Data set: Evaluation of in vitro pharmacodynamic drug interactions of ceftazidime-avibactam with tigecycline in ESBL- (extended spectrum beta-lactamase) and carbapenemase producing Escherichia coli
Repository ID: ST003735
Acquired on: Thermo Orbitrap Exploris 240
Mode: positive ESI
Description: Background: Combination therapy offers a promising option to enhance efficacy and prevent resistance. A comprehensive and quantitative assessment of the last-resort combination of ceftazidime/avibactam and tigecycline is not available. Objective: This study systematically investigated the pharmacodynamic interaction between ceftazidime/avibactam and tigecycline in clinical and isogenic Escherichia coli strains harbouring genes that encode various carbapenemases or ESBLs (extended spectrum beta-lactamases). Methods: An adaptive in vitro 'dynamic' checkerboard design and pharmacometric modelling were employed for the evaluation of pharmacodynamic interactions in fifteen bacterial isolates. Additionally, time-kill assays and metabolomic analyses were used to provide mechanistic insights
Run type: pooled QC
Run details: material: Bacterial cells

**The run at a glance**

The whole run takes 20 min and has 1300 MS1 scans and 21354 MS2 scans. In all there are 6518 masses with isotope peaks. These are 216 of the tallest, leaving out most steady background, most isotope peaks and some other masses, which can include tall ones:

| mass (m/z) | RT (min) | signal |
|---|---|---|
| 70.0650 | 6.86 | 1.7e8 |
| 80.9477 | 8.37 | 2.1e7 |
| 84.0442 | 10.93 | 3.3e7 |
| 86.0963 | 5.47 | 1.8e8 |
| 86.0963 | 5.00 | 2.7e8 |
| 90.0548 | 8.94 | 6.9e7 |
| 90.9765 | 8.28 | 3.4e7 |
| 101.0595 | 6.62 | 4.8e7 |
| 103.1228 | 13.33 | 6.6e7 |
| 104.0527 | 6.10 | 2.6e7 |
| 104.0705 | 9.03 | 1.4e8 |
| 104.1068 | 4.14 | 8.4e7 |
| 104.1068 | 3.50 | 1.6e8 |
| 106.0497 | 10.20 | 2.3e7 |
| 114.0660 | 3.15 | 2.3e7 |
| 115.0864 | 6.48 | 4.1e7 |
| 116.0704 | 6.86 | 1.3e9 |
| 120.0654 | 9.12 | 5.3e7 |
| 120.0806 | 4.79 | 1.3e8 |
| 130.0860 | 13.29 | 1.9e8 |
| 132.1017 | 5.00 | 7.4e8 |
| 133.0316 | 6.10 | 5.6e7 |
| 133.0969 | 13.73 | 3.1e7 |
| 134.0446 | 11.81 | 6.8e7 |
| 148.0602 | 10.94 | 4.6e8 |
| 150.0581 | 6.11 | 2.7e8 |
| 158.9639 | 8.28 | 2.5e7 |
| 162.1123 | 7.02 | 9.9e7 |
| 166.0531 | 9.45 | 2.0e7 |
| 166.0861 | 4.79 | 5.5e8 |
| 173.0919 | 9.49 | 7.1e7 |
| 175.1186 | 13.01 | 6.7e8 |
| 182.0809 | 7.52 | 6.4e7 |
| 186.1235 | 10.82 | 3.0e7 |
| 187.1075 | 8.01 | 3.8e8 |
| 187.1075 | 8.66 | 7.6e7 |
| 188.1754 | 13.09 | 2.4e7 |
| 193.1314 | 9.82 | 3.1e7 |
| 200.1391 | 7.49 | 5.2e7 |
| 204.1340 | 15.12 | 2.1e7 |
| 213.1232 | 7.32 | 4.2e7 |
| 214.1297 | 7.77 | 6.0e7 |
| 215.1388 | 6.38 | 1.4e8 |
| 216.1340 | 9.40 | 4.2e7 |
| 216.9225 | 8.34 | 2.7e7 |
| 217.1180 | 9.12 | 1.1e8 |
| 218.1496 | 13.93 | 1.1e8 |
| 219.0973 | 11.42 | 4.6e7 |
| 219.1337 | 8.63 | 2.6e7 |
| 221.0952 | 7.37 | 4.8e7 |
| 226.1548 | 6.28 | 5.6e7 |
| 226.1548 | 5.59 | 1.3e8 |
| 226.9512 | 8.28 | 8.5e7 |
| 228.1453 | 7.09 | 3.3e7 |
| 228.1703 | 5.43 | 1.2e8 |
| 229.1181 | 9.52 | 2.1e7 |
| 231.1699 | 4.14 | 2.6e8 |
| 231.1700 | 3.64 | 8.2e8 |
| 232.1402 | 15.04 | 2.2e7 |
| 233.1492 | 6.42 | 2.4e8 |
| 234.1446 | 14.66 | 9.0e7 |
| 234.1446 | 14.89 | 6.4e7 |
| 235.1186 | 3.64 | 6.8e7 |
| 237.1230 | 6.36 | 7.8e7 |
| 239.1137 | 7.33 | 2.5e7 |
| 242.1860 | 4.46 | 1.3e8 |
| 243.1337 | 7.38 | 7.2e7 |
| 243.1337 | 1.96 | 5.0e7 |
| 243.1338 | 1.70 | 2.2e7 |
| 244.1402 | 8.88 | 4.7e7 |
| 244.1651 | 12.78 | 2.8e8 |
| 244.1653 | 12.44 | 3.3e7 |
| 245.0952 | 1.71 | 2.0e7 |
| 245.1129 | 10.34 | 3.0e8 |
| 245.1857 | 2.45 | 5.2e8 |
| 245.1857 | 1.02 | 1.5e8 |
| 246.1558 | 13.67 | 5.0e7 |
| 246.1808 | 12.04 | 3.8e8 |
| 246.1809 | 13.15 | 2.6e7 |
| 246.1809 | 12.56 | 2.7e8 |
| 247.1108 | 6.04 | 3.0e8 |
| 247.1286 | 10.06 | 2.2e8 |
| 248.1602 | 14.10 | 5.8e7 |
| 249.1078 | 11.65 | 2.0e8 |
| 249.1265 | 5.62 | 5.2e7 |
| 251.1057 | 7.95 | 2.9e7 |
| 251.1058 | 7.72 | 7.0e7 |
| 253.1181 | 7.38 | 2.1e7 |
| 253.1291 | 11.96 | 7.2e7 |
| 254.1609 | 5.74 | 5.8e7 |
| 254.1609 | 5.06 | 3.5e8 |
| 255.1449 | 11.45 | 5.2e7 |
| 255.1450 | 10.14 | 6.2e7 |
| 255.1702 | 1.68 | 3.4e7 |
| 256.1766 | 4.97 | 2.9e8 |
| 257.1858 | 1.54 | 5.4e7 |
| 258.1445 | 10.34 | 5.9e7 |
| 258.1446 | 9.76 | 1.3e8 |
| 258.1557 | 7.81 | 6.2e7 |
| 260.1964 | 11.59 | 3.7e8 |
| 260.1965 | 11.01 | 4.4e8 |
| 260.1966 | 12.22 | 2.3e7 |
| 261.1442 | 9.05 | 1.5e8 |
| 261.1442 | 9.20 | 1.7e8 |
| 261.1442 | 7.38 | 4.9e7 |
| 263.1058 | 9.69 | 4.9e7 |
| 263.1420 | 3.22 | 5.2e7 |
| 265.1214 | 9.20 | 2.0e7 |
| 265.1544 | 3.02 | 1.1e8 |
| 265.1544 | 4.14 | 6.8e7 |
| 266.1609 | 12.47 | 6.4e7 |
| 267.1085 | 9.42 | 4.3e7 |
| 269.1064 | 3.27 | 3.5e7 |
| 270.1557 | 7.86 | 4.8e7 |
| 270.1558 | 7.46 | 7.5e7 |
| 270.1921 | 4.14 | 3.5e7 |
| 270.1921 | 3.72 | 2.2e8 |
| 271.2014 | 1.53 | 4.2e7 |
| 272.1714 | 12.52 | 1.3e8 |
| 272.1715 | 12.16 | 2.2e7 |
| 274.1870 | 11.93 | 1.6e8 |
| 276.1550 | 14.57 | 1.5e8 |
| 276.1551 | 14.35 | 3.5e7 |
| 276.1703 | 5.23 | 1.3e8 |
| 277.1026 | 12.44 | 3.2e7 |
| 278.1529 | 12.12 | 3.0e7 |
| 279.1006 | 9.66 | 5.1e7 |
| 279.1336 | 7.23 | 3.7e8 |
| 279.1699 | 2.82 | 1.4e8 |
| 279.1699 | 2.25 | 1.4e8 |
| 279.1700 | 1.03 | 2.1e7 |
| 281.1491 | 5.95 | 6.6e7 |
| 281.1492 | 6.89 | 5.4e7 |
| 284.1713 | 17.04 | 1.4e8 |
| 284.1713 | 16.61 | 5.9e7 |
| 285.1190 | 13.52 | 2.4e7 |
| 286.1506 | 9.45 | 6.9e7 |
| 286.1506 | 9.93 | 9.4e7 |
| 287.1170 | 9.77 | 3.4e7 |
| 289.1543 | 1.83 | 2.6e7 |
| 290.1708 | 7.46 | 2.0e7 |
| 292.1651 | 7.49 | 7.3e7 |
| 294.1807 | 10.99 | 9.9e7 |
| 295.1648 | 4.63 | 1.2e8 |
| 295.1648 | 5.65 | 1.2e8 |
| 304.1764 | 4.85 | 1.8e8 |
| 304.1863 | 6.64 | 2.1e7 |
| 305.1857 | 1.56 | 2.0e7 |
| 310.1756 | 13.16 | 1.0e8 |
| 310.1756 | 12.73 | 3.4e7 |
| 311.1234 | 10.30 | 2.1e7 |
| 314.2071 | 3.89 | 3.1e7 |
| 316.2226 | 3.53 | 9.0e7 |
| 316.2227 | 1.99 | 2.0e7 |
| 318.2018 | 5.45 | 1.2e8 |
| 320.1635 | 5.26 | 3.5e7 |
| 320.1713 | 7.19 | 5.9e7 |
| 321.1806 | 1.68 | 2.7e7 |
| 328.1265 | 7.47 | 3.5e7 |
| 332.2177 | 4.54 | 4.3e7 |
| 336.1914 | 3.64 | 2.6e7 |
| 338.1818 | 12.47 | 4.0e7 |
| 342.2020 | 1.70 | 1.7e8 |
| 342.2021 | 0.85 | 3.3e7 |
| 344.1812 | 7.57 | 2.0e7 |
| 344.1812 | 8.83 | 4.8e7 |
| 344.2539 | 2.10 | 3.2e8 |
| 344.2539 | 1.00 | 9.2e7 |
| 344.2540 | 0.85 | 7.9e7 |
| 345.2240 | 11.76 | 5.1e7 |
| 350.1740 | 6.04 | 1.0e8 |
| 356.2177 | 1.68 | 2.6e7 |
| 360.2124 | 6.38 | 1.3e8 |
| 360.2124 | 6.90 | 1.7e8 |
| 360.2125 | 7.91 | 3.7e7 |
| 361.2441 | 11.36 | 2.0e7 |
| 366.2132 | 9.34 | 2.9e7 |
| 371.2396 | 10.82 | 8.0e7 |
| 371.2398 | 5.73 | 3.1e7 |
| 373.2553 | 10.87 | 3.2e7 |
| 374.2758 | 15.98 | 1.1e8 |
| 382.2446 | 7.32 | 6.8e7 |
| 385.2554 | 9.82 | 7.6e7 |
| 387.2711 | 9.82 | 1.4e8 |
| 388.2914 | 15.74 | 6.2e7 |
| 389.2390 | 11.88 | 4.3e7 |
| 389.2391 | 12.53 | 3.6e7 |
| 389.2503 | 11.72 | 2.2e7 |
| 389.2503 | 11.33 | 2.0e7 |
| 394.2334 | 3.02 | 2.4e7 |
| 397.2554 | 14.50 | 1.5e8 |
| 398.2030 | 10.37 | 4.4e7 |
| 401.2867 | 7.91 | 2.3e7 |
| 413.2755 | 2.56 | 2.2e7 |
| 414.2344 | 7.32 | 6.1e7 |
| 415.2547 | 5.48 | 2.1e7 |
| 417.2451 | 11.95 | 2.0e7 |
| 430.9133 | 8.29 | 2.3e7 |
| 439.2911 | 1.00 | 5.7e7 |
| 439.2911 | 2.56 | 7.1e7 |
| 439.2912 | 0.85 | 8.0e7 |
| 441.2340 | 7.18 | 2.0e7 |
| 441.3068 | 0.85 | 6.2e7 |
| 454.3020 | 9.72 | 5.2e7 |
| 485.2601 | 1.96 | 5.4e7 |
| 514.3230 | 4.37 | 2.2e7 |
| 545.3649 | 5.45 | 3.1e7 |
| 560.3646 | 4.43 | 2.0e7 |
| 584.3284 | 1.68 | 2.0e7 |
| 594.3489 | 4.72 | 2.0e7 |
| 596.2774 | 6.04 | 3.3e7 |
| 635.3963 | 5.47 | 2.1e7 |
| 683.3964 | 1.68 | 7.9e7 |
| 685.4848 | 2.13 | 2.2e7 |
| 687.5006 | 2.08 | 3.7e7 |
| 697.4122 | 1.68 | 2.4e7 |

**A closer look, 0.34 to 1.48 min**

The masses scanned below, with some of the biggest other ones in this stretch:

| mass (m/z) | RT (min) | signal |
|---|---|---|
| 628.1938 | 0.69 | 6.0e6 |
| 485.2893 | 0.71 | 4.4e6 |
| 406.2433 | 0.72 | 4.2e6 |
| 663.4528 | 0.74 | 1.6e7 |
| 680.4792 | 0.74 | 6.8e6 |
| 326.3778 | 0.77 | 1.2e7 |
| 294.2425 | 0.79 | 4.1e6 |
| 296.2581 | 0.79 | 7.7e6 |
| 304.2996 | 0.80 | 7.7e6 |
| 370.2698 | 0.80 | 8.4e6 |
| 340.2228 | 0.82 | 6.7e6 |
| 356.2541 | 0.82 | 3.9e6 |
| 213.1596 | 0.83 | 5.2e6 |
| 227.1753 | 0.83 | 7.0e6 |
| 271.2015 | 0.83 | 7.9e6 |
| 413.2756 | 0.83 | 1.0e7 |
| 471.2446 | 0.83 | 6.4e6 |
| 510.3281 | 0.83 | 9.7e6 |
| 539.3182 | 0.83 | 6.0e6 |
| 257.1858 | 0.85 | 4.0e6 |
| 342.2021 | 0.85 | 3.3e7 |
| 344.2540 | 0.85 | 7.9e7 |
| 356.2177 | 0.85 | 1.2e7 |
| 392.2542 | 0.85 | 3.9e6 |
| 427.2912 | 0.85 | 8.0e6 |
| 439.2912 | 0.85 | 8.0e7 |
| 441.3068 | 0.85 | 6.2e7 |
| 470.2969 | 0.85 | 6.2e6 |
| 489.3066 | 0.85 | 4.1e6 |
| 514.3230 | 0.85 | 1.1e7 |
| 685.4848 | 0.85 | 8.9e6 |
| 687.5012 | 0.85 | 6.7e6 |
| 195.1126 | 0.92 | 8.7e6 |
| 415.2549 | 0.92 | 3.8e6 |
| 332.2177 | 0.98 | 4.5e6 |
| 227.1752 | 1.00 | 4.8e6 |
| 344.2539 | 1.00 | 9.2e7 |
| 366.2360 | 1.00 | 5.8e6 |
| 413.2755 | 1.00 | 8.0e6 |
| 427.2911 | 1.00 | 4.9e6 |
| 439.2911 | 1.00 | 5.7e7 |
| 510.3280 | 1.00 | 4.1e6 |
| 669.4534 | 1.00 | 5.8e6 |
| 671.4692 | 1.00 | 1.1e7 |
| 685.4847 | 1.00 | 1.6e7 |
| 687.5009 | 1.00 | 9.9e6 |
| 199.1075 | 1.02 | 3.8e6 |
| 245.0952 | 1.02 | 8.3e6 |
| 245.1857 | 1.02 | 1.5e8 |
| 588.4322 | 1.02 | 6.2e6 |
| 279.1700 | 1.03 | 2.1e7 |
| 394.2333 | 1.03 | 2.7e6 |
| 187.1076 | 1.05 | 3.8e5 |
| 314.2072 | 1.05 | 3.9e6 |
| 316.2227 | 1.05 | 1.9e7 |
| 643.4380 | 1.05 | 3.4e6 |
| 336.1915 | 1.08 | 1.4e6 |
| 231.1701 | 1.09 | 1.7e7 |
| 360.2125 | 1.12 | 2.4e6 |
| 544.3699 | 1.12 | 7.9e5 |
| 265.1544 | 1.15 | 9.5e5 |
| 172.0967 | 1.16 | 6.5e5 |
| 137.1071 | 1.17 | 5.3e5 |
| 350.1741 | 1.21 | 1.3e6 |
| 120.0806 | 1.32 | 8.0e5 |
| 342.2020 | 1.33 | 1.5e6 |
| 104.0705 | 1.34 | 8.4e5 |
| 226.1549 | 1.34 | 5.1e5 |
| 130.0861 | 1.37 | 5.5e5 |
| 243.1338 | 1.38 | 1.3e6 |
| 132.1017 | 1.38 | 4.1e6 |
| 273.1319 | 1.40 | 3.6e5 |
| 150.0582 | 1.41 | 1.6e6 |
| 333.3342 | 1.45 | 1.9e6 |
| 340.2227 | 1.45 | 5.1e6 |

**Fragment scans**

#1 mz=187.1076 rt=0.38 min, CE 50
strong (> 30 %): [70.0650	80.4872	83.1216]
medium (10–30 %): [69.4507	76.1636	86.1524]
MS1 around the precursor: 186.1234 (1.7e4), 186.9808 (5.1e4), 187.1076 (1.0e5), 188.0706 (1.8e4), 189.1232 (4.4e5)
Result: The ion is C8H15N2O3+. A better scan would help confirm this. Some main peaks are unassigned, so the spectrum may be mixed.

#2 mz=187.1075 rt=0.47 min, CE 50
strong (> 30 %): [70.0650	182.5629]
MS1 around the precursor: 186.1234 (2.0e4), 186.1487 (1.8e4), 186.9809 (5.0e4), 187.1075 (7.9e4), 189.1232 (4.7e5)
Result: The ion is C8H15N2O3+. A better scan would help confirm this. The spectrum may be mixed.
Chance of each structure for C8H14N2O3 [M+H]+: Alanyl-proline, CC(N)C(=O)N1CCCC1C(=O)O, p=10% | Methyl prolylglycinate, COC(=O)CNC(=O)C1CCCN1, p=5% | something else, p=85%
Annotated peaks: 70.0650: C4H8N+

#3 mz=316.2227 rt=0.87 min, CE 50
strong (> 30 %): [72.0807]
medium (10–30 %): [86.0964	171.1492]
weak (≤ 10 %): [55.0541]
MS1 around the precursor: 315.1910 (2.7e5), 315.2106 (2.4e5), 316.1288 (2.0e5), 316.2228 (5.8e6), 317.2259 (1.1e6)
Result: [M+H]+ of C15H29N3O4; probably CC(C)C(N)C(=O)NC(C(=O)NC(C(=O)O)C(C)C)C(C)C or a near isomer. Likely class: Polypeptides.
Annotated peaks: 55.0541: C4H7+ | 72.0807: C4H10N+ | 86.0964: C5H12N+ | 171.1492: C9H19N2O+

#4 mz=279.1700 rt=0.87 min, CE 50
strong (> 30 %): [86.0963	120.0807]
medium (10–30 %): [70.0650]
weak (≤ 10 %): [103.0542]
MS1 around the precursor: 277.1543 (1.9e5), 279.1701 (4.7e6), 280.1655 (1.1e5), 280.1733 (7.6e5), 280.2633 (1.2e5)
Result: Tentatively H-Leu-Phe-OH, CC(C)CC(N)C(=O)NC(Cc1ccccc1)C(=O)O or a related isomer (C15H22N2O3, [M+H]+). Likely class: Carboxylic acids and derivatives.
Chance of each structure for C15H22N2O3 [M+H]+: H-Leu-Phe-OH, CC(C)CC(N)C(=O)NC(Cc1ccccc1)C(=O)O, p=16% | Phenylalanylisoleucine, CCC(C)C(NC(=O)C(N)Cc1ccccc1)C(=O)O, p=11% | H-Ile-Phe, CCC(C)C(N)C(=O)NC(Cc1ccccc1)C(=O)O, p=8% | H-Phe-Leu-OH, CC(C)CC(NC(=O)C(N)Cc1ccccc1)C(=O)O, p=3% | something else, p=62%
Annotated peaks: 70.0650: C4H8N+ | 86.0963: C5H12N+ | 103.0542: C8H7+ | 120.0807: C8H10N+

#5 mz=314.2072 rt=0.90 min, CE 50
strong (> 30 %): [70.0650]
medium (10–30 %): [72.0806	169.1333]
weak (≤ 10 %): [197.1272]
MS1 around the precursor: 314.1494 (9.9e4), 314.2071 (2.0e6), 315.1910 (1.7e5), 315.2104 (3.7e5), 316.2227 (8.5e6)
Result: Tentatively Pro-Val-Val, CC(C)C(NC(=O)C(NC(=O)C1CCCN1)C(C)C)C(=O)O or a related isomer (C15H27N3O4, [M+H]+).
Annotated peaks: 70.0650: C4H8N+ | 72.0806: C4H10N+ | 169.1333: C9H17N2O+

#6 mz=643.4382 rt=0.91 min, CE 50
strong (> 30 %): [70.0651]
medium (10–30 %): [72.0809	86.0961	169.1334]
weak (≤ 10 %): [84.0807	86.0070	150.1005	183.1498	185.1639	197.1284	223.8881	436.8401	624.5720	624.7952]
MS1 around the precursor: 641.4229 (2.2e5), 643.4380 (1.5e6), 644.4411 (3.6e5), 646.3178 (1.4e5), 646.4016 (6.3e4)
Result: Ion formula probably C31H59N6O8+.
Annotated peaks: 70.0651: C4H8N+ | 72.0809: C4H10N+ | 84.0807: C5H10N+ | 86.0961: C5H12N+ | 169.1334: C9H17N2O+ | 183.1498: C10H19N2O+ | 185.1639: C10H21N2O+ | 197.1284: C10H17N2O2+

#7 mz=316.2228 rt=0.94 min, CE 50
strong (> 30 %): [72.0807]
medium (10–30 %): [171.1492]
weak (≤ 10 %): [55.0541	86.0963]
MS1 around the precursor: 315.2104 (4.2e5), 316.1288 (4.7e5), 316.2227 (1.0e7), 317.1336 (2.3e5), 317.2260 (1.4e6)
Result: [M+H]+ of C15H29N3O4; probably CC(C)C(N)C(=O)NC(C(=O)NC(C(=O)O)C(C)C)C(C)C or a near isomer. Likely class: Polypeptides.
Annotated peaks: 55.0541: C4H7+ | 72.0807: C4H10N+ | 86.0963: C5H12N+ | 171.1492: C9H19N2O+

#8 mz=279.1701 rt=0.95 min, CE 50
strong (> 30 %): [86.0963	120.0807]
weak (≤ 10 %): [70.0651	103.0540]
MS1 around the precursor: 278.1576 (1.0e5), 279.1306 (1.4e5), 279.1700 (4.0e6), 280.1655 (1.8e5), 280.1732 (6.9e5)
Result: Tentatively H-Phe-Leu-OH, CC(C)CC(NC(=O)C(N)Cc1ccccc1)C(=O)O or a related isomer (C15H22N2O3, [M+H]+). Likely class: Carboxylic acids and derivatives.
Annotated peaks: 70.0651: C4H8N+ | 86.0963: C5H12N+ | 103.0540: C8H7+ | 120.0807: C8H10N+

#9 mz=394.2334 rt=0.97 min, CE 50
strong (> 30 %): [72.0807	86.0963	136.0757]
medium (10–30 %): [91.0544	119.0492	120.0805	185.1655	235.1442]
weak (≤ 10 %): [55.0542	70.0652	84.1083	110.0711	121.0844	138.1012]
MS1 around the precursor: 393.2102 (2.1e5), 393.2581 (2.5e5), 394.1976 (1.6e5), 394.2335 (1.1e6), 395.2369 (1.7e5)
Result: Tentatively Tyr-Val-Leu, CC(C)CC(NC(=O)C(NC(=O)C(N)Cc1ccc(O)cc1)C(C)C)C(=O)O or a related isomer (C20H31N3O5, [M+H]+).
Chance of each structure for C20H31N3O5 [M+H]+: Tyr-Val-Leu, CC(C)CC(NC(=O)C(NC(=O)C(N)Cc1ccc(O)cc1)C(C)C)C(=O)O, p=25% | Tyr-Val-Ile, CCC(C)C(NC(=O)C(NC(=O)C(N)Cc1ccc(O)cc1)C(C)C)C(=O)O, p=7% | something else, p=68%
Annotated peaks: 55.0542: C4H7+ | 70.0652: C4H8N+ | 72.0807: C4H10N+ | 86.0963: C5H12N+ | 91.0544: C7H7+ | 110.0711: C5H8N3+ | 119.0492: C8H7O+ | 120.0805: C8H10N+ | 136.0757: C8H10NO+ | 185.1655: C10H21N2O+ | 235.1442: C13H19N2O2+

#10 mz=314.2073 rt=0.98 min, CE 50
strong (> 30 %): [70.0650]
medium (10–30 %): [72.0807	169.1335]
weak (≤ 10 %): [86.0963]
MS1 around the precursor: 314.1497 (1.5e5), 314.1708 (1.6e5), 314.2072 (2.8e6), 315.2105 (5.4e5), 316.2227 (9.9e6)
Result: Tentatively Pro-Val-Val, CC(C)C(NC(=O)C(NC(=O)C1CCCN1)C(C)C)C(=O)O or a related isomer (C15H27N3O4, [M+H]+).
Annotated peaks: 70.0650: C4H8N+ | 72.0807: C4H10N+ | 86.0963: C5H12N+ | 169.1335: C9H17N2O+

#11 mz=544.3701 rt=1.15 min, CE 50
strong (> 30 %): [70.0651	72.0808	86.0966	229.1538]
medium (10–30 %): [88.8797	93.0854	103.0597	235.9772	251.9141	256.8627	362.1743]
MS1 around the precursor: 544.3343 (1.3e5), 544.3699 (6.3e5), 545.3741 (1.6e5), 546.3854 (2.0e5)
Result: Small ions: 86.0966 C5H12N+, 72.0808 C4H10N+, 70.0651 C4H8N+. Often a marker: 86.0966 (leucine or isoleucine immonium), 70.0651 (proline immonium); isomers are possible. Formula: undetermined. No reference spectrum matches.

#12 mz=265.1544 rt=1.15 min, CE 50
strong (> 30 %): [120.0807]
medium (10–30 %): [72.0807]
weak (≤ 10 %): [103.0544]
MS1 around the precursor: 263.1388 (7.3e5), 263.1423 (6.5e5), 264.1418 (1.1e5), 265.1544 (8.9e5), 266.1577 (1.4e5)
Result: [M+H]+ of C14H20N2O3; probably Phenylalanylvaline, CC(C)C(NC(=O)C(N)Cc1ccccc1)C(=O)O or a near isomer. Likely class: Carboxylic acids and derivatives.
Annotated peaks: 72.0807: C4H10N+ | 103.0544: C8H7+ | 120.0807: C8H10N+

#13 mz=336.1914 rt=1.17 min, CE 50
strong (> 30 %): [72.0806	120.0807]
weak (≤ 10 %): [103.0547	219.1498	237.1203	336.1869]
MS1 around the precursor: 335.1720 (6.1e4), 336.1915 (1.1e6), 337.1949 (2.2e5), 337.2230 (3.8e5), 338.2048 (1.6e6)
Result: C17H26N3O4+; most likely C17H25N3O4 as [M+H]+. No structure assigned.
Annotated peaks: 72.0806: C4H10N+ | 103.0547: C8H7+ | 120.0807: C8H10N+ | 219.1498: C13H19N2O+

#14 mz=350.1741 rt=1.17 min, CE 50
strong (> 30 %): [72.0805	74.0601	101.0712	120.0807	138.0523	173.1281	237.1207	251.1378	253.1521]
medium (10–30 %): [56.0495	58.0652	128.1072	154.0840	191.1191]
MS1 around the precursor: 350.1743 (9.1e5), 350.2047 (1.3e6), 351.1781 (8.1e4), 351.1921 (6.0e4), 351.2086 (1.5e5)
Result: C14H28N3O5S+; most likely C14H27N3O5S as [M+H]+. No structure assigned. A better scan would help confirm this. The spectrum may be mixed.
Chance of each structure for C14H27N3O5S [M+H]+: Thr-Val-Met, CSCCC(NC(=O)C(NC(=O)C(N)C(C)O)C(C)C)C(=O)O, p=43% | something else, p=57%
Annotated peaks: 56.0495: C3H6N+ | 58.0652: C3H8N+ | 72.0805: C4H10N+ | 74.0601: C3H8NO+ | 101.0712: C4H9N2O+ | 120.0807: C8H10N+ | 128.1072: C7H14NO+ | 173.1281: C8H17N2O2+

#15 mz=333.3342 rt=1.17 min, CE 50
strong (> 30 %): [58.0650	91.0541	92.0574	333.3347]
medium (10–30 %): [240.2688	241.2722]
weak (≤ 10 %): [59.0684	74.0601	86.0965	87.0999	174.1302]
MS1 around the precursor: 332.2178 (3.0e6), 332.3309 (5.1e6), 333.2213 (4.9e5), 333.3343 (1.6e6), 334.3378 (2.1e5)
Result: [M]+ of C23H42N; probably Benzyl-dimethyl-tetradecylammonium, CCCCCCCCCCCCCC[N+](C)(C)Cc1ccccc1 or a near isomer. Likely class: Benzene and substituted derivatives. The selected precursor is its M+1 isotope peak.

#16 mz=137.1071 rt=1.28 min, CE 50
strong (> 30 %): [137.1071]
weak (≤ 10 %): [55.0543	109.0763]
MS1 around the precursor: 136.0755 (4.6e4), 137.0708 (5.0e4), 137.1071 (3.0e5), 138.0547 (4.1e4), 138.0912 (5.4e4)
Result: C8H13N2+; most likely C8H12N2 as [M+H]+. No structure assigned. A better scan would help confirm this.
Chance of each structure for C8H12N2 [M+H]+: 2-ethyl-3,5-dimethylpyrazine, CCc1ncc(C)nc1C, p=37% | 3-Ethyl-2,5-dimethylpyrazine, CCc1nc(C)cnc1C, p=20% | 2,3-Diethylpyrazine, CCc1nccnc1CC, p=3% | something else, p=40%
Annotated peaks: 55.0543: C4H7+ loss of C4H6N2 | 109.0763: C6H9N2+ loss of C2H4 | 137.1071: C8H13N2+ precursor

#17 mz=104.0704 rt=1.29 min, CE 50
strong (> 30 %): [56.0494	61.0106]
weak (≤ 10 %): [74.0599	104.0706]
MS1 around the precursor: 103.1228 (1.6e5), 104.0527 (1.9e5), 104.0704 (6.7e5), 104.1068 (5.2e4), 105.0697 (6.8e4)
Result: The ion is C4H10NO2+.
Annotated peaks: 56.0494: C3H6N+ loss of CH4O2 | 74.0599: C3H8NO+ loss of CH2O | 104.0706: C4H10NO2+ precursor

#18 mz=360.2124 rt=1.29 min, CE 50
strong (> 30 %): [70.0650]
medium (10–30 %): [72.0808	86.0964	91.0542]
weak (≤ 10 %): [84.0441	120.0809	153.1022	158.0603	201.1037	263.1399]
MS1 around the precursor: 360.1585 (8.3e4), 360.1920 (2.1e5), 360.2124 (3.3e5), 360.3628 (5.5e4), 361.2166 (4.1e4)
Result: C16H30N3O6+; most likely C16H29N3O6 as [M+H]+. No structure assigned.
Annotated peaks: 70.0650: C4H8N+ | 72.0808: C4H10N+ | 84.0441: C4H6NO+ | 86.0964: C5H12N+ | 91.0542: C7H7+ | 120.0809: C8H10N+ | 153.1022: C8H13N2O+ | 158.0603: C10H8NO+

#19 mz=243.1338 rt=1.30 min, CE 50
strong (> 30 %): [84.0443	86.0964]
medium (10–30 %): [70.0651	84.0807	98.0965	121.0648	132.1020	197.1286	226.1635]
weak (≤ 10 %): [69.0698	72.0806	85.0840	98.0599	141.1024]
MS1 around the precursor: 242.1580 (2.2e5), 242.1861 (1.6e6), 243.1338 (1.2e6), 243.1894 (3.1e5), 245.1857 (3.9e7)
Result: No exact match. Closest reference: Pro-ile, CCC(C)C(NC(=O)C1CCCN1)C(=O)O ([M+H]+ 229.1547), shifted by +13.9793 (+O -H2). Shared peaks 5, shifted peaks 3. So [M+H]+ of C11H18N2O4. The link is tentative.
Annotated peaks: 69.0698: C5H9+ | 70.0651: C4H8N+ | 72.0806: C4H10N+ | 84.0443: C4H6NO+ | 84.0807: C5H10N+ | 86.0964: C5H12N+ | 98.0599: C5H8NO+ | 121.0648: C8H9O+ | 132.1020: C6H14NO2+ | 197.1286: C10H17N2O2+ loss of CH2O2

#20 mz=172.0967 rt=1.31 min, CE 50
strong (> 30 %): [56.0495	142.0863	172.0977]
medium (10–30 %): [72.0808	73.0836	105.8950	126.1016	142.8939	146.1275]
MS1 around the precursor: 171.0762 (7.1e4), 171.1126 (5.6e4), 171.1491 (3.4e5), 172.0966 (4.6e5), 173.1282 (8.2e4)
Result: The ion is C8H14NO3+.
Annotated peaks: 56.0495: C3H6N+ | 72.0808: C4H10N+ | 142.0863: C7H12NO2+ loss of CH2O | 172.0977: C8H14NO3+ precursor

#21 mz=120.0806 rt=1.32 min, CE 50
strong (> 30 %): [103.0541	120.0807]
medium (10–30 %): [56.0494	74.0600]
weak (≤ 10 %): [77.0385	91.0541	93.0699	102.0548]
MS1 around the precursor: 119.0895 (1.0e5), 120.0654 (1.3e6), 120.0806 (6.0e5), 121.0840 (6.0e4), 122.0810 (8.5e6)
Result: The ion is C8H10N+.
Annotated peaks: 56.0494: C3H6N+ loss of C5H4 | 77.0385: C6H5+ loss of C2H5N | 91.0541: C7H7+ loss of CH3N | 93.0699: C7H9+ loss of HCN | 103.0541: C8H7+ loss of NH3 | 120.0807: C8H10N+ precursor

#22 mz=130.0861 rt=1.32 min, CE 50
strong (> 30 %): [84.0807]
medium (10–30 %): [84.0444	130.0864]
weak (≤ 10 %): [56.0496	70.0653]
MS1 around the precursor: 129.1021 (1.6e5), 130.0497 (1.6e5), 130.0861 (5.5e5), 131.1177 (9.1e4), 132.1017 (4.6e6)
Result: The ion is C6H12NO2+.
Annotated peaks: 56.0496: C3H6N+ loss of C3H6O2 | 70.0653: C4H8N+ loss of C2H4O2 | 84.0444: C4H6NO+ loss of C2H6O | 84.0807: C5H10N+ loss of CH2O2 | 130.0864: C6H12NO2+ precursor

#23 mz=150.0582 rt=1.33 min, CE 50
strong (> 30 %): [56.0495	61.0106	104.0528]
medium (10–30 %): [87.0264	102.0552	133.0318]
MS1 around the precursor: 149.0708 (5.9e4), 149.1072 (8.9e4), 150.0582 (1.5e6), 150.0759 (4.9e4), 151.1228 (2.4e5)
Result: Methionine, C5H11NO2S, [M+H]+, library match (level 2). SMILES CSCCC(N)C(=O)O.
Annotated peaks: 56.0495: C3H6N+ loss of C2H6O2S | 61.0106: C2H5S+ loss of C3H7NO2 | 87.0264: C4H7S+ loss of CH5NO2 | 102.0552: C4H8NO2+ loss of CH4S | 104.0528: C4H10NS+ loss of CH2O2 | 133.0318: C5H9O2S+ loss of NH3

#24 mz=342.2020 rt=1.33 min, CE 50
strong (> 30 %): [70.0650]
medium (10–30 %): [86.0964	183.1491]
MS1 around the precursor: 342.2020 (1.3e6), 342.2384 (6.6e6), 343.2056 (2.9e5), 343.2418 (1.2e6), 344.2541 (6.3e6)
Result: C16H28N3O5+; most likely C16H27N3O5 as [M+H]+. No structure assigned.
Annotated peaks: 70.0650: C4H8N+ | 86.0964: C5H12N+ | 183.1491: C10H19N2O+

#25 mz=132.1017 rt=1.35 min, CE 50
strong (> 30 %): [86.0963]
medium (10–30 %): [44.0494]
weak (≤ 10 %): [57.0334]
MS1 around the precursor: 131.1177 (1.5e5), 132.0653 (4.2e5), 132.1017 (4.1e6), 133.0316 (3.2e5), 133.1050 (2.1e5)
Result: C6H13NO2, [M+H]+: Leucine or an isomer (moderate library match). CC(C)CC(N)C(=O)O The isomer Norleucine (CCCCC(N)C(=O)O) fits about as well.
Annotated peaks: 44.0494: C2H6N+ loss of C4H8O2 | 86.0963: C5H12N+ loss of CH2O2

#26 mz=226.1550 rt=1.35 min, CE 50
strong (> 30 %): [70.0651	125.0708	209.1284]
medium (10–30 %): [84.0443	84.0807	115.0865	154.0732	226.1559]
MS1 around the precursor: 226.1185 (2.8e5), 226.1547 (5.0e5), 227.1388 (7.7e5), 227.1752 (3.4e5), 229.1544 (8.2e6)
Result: C11H20N3O2+; most likely C11H19N3O2 as [M+H]+. No structure assigned. Likely class: Carboxylic acids and derivatives.
Annotated peaks: 70.0651: C4H8N+ | 84.0443: C4H6NO+ | 84.0807: C5H10N+ | 115.0865: C5H11N2O+ | 125.0708: C6H9N2O+ | 154.0732: C7H10N2O2+• | 209.1284: C11H17N2O2+ loss of NH3 | 226.1559: C11H20N3O2+ precursor

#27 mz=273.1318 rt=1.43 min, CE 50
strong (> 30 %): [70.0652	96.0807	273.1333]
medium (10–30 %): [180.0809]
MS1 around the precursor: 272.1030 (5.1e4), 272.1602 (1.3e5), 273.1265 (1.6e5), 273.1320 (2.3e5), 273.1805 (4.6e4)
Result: Ion formula probably C12H18N4NaO2+. Another ion of the same compound would help confirm this.
Annotated peaks: 70.0652: C4H8N+ | 96.0807: C6H10N+ | 273.1333: C12H18N4NaO2+ precursor

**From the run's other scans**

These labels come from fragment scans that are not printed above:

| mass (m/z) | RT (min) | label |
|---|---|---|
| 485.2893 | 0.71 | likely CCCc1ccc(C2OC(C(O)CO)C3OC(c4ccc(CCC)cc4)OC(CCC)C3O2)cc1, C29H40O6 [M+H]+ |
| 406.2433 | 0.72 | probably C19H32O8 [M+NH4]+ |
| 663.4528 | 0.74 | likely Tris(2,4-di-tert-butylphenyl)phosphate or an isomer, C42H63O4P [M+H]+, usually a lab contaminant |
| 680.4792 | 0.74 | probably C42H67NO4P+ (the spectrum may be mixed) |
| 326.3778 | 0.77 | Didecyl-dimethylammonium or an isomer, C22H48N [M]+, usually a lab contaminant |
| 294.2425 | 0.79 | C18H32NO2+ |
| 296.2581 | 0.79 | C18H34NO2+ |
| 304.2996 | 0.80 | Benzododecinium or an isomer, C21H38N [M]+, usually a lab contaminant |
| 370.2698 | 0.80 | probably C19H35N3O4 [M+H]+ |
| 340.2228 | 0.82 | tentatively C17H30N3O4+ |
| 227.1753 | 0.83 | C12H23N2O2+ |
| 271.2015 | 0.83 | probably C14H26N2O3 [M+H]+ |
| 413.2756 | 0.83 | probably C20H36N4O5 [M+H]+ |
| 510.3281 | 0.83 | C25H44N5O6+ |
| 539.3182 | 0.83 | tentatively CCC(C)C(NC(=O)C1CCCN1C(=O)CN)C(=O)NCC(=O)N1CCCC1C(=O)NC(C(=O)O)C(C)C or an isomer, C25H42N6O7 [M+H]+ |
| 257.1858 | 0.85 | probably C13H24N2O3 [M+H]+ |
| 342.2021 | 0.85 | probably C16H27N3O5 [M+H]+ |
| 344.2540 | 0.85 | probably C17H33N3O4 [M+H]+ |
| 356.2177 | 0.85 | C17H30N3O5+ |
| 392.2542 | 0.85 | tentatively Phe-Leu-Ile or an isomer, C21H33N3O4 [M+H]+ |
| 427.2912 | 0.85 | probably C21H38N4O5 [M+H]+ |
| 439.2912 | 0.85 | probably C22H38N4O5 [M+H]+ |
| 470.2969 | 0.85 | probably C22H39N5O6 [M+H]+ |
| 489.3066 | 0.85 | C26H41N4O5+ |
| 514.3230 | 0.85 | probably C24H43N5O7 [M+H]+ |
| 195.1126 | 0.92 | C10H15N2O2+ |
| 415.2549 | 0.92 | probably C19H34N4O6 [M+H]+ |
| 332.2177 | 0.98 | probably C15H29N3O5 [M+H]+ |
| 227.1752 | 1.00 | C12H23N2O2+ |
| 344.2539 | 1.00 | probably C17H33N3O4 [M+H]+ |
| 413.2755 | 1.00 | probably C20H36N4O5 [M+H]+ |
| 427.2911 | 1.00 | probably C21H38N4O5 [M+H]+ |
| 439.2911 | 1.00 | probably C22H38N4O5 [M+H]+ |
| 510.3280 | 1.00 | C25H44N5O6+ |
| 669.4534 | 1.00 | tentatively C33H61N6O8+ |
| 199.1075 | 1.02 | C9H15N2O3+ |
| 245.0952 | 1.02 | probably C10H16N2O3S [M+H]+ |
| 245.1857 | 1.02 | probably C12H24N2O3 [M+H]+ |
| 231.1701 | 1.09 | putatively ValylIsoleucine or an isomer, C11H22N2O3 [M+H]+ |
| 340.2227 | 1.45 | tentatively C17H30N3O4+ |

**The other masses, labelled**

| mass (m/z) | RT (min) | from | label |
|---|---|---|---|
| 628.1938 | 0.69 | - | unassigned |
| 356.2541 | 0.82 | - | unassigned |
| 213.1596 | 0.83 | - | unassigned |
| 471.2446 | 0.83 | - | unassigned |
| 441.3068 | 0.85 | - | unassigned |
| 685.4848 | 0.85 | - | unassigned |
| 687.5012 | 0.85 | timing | probably [2M+H]+ of the molecule that gives 344.2540 (C17H33N3O4) |
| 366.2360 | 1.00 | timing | probably [M+Na]+ of the molecule that gives 344.2539 (C17H33N3O4) |
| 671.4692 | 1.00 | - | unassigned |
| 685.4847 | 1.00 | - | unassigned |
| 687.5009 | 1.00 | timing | probably [2M+H]+ of the molecule that gives 344.2539 (C17H33N3O4) |
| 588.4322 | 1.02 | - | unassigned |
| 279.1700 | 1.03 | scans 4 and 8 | tentatively H-Leu-Phe-OH or an isomer, C15H22N2O3 [M+H]+ |
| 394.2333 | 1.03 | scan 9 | tentatively Tyr-Val-Leu or an isomer, C20H31N3O5 [M+H]+ |
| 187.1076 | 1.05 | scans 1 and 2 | probably C8H15N2O3+ (the spectrum may be mixed) |
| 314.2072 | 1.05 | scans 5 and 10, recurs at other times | tentatively Pro-Val-Val or an isomer, C15H27N3O4 [M+H]+ (perhaps background, or a peak's tail) |
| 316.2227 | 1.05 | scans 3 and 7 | likely CC(C)C(N)C(=O)NC(C(=O)NC(C(=O)O)C(C)C)C(C)C or an isomer, C15H29N3O4 [M+H]+ |
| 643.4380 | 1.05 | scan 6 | tentatively C31H59N6O8+ |
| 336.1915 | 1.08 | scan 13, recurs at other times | probably C17H25N3O4 [M+H]+ (perhaps background, or a peak's tail) |
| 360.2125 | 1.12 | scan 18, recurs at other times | probably C16H29N3O6 [M+H]+ (perhaps background, or a peak's tail) |
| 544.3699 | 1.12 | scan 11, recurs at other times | unassigned (perhaps background, or a peak's tail) |
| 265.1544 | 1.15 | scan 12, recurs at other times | likely Phenylalanylvaline or an isomer, C14H20N2O3 [M+H]+ (perhaps background, or a peak's tail) |
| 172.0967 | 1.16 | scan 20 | C8H14NO3+ |
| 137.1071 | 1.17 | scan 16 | probably C8H12N2 [M+H]+ |
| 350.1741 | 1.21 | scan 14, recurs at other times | probably C14H27N3O5S [M+H]+ (the spectrum may be mixed) (perhaps background, or a peak's tail) |
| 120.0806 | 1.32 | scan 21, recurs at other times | C8H10N+ (perhaps background, or a peak's tail) |
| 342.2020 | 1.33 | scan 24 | probably C16H27N3O5 [M+H]+ |
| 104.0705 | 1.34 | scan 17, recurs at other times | C4H10NO2+ (perhaps background, or a peak's tail) |
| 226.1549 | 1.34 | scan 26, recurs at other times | probably C11H19N3O2 [M+H]+ (perhaps background, or a peak's tail) |
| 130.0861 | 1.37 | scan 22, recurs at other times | C6H12NO2+ (perhaps background, or a peak's tail) |
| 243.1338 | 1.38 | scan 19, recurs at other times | probably C11H18N2O4 [M+H]+ (perhaps background, or a peak's tail) |
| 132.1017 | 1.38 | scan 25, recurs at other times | tentatively Leucine or an isomer, C6H13NO2 [M+H]+ (perhaps background, or a peak's tail) |
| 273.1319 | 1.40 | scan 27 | tentatively C12H18N4NaO2+ |
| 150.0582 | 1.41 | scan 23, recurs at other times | putatively Methionine, C5H11NO2S [M+H]+ (perhaps background, or a peak's tail) |
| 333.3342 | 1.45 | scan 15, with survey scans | probably an isotope peak of 332.3308 |

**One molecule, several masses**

- At 0.85 min, 2 masses probably come from one molecule, C17H33N3O4: 344.2540 [M+H]+ and 687.5012 [2M+H]+.
- At 1.00 min, 3 masses probably come from one molecule, C17H33N3O4: 344.2539 [M+H]+, 366.2360 [M+Na]+ and 687.5009 [2M+H]+.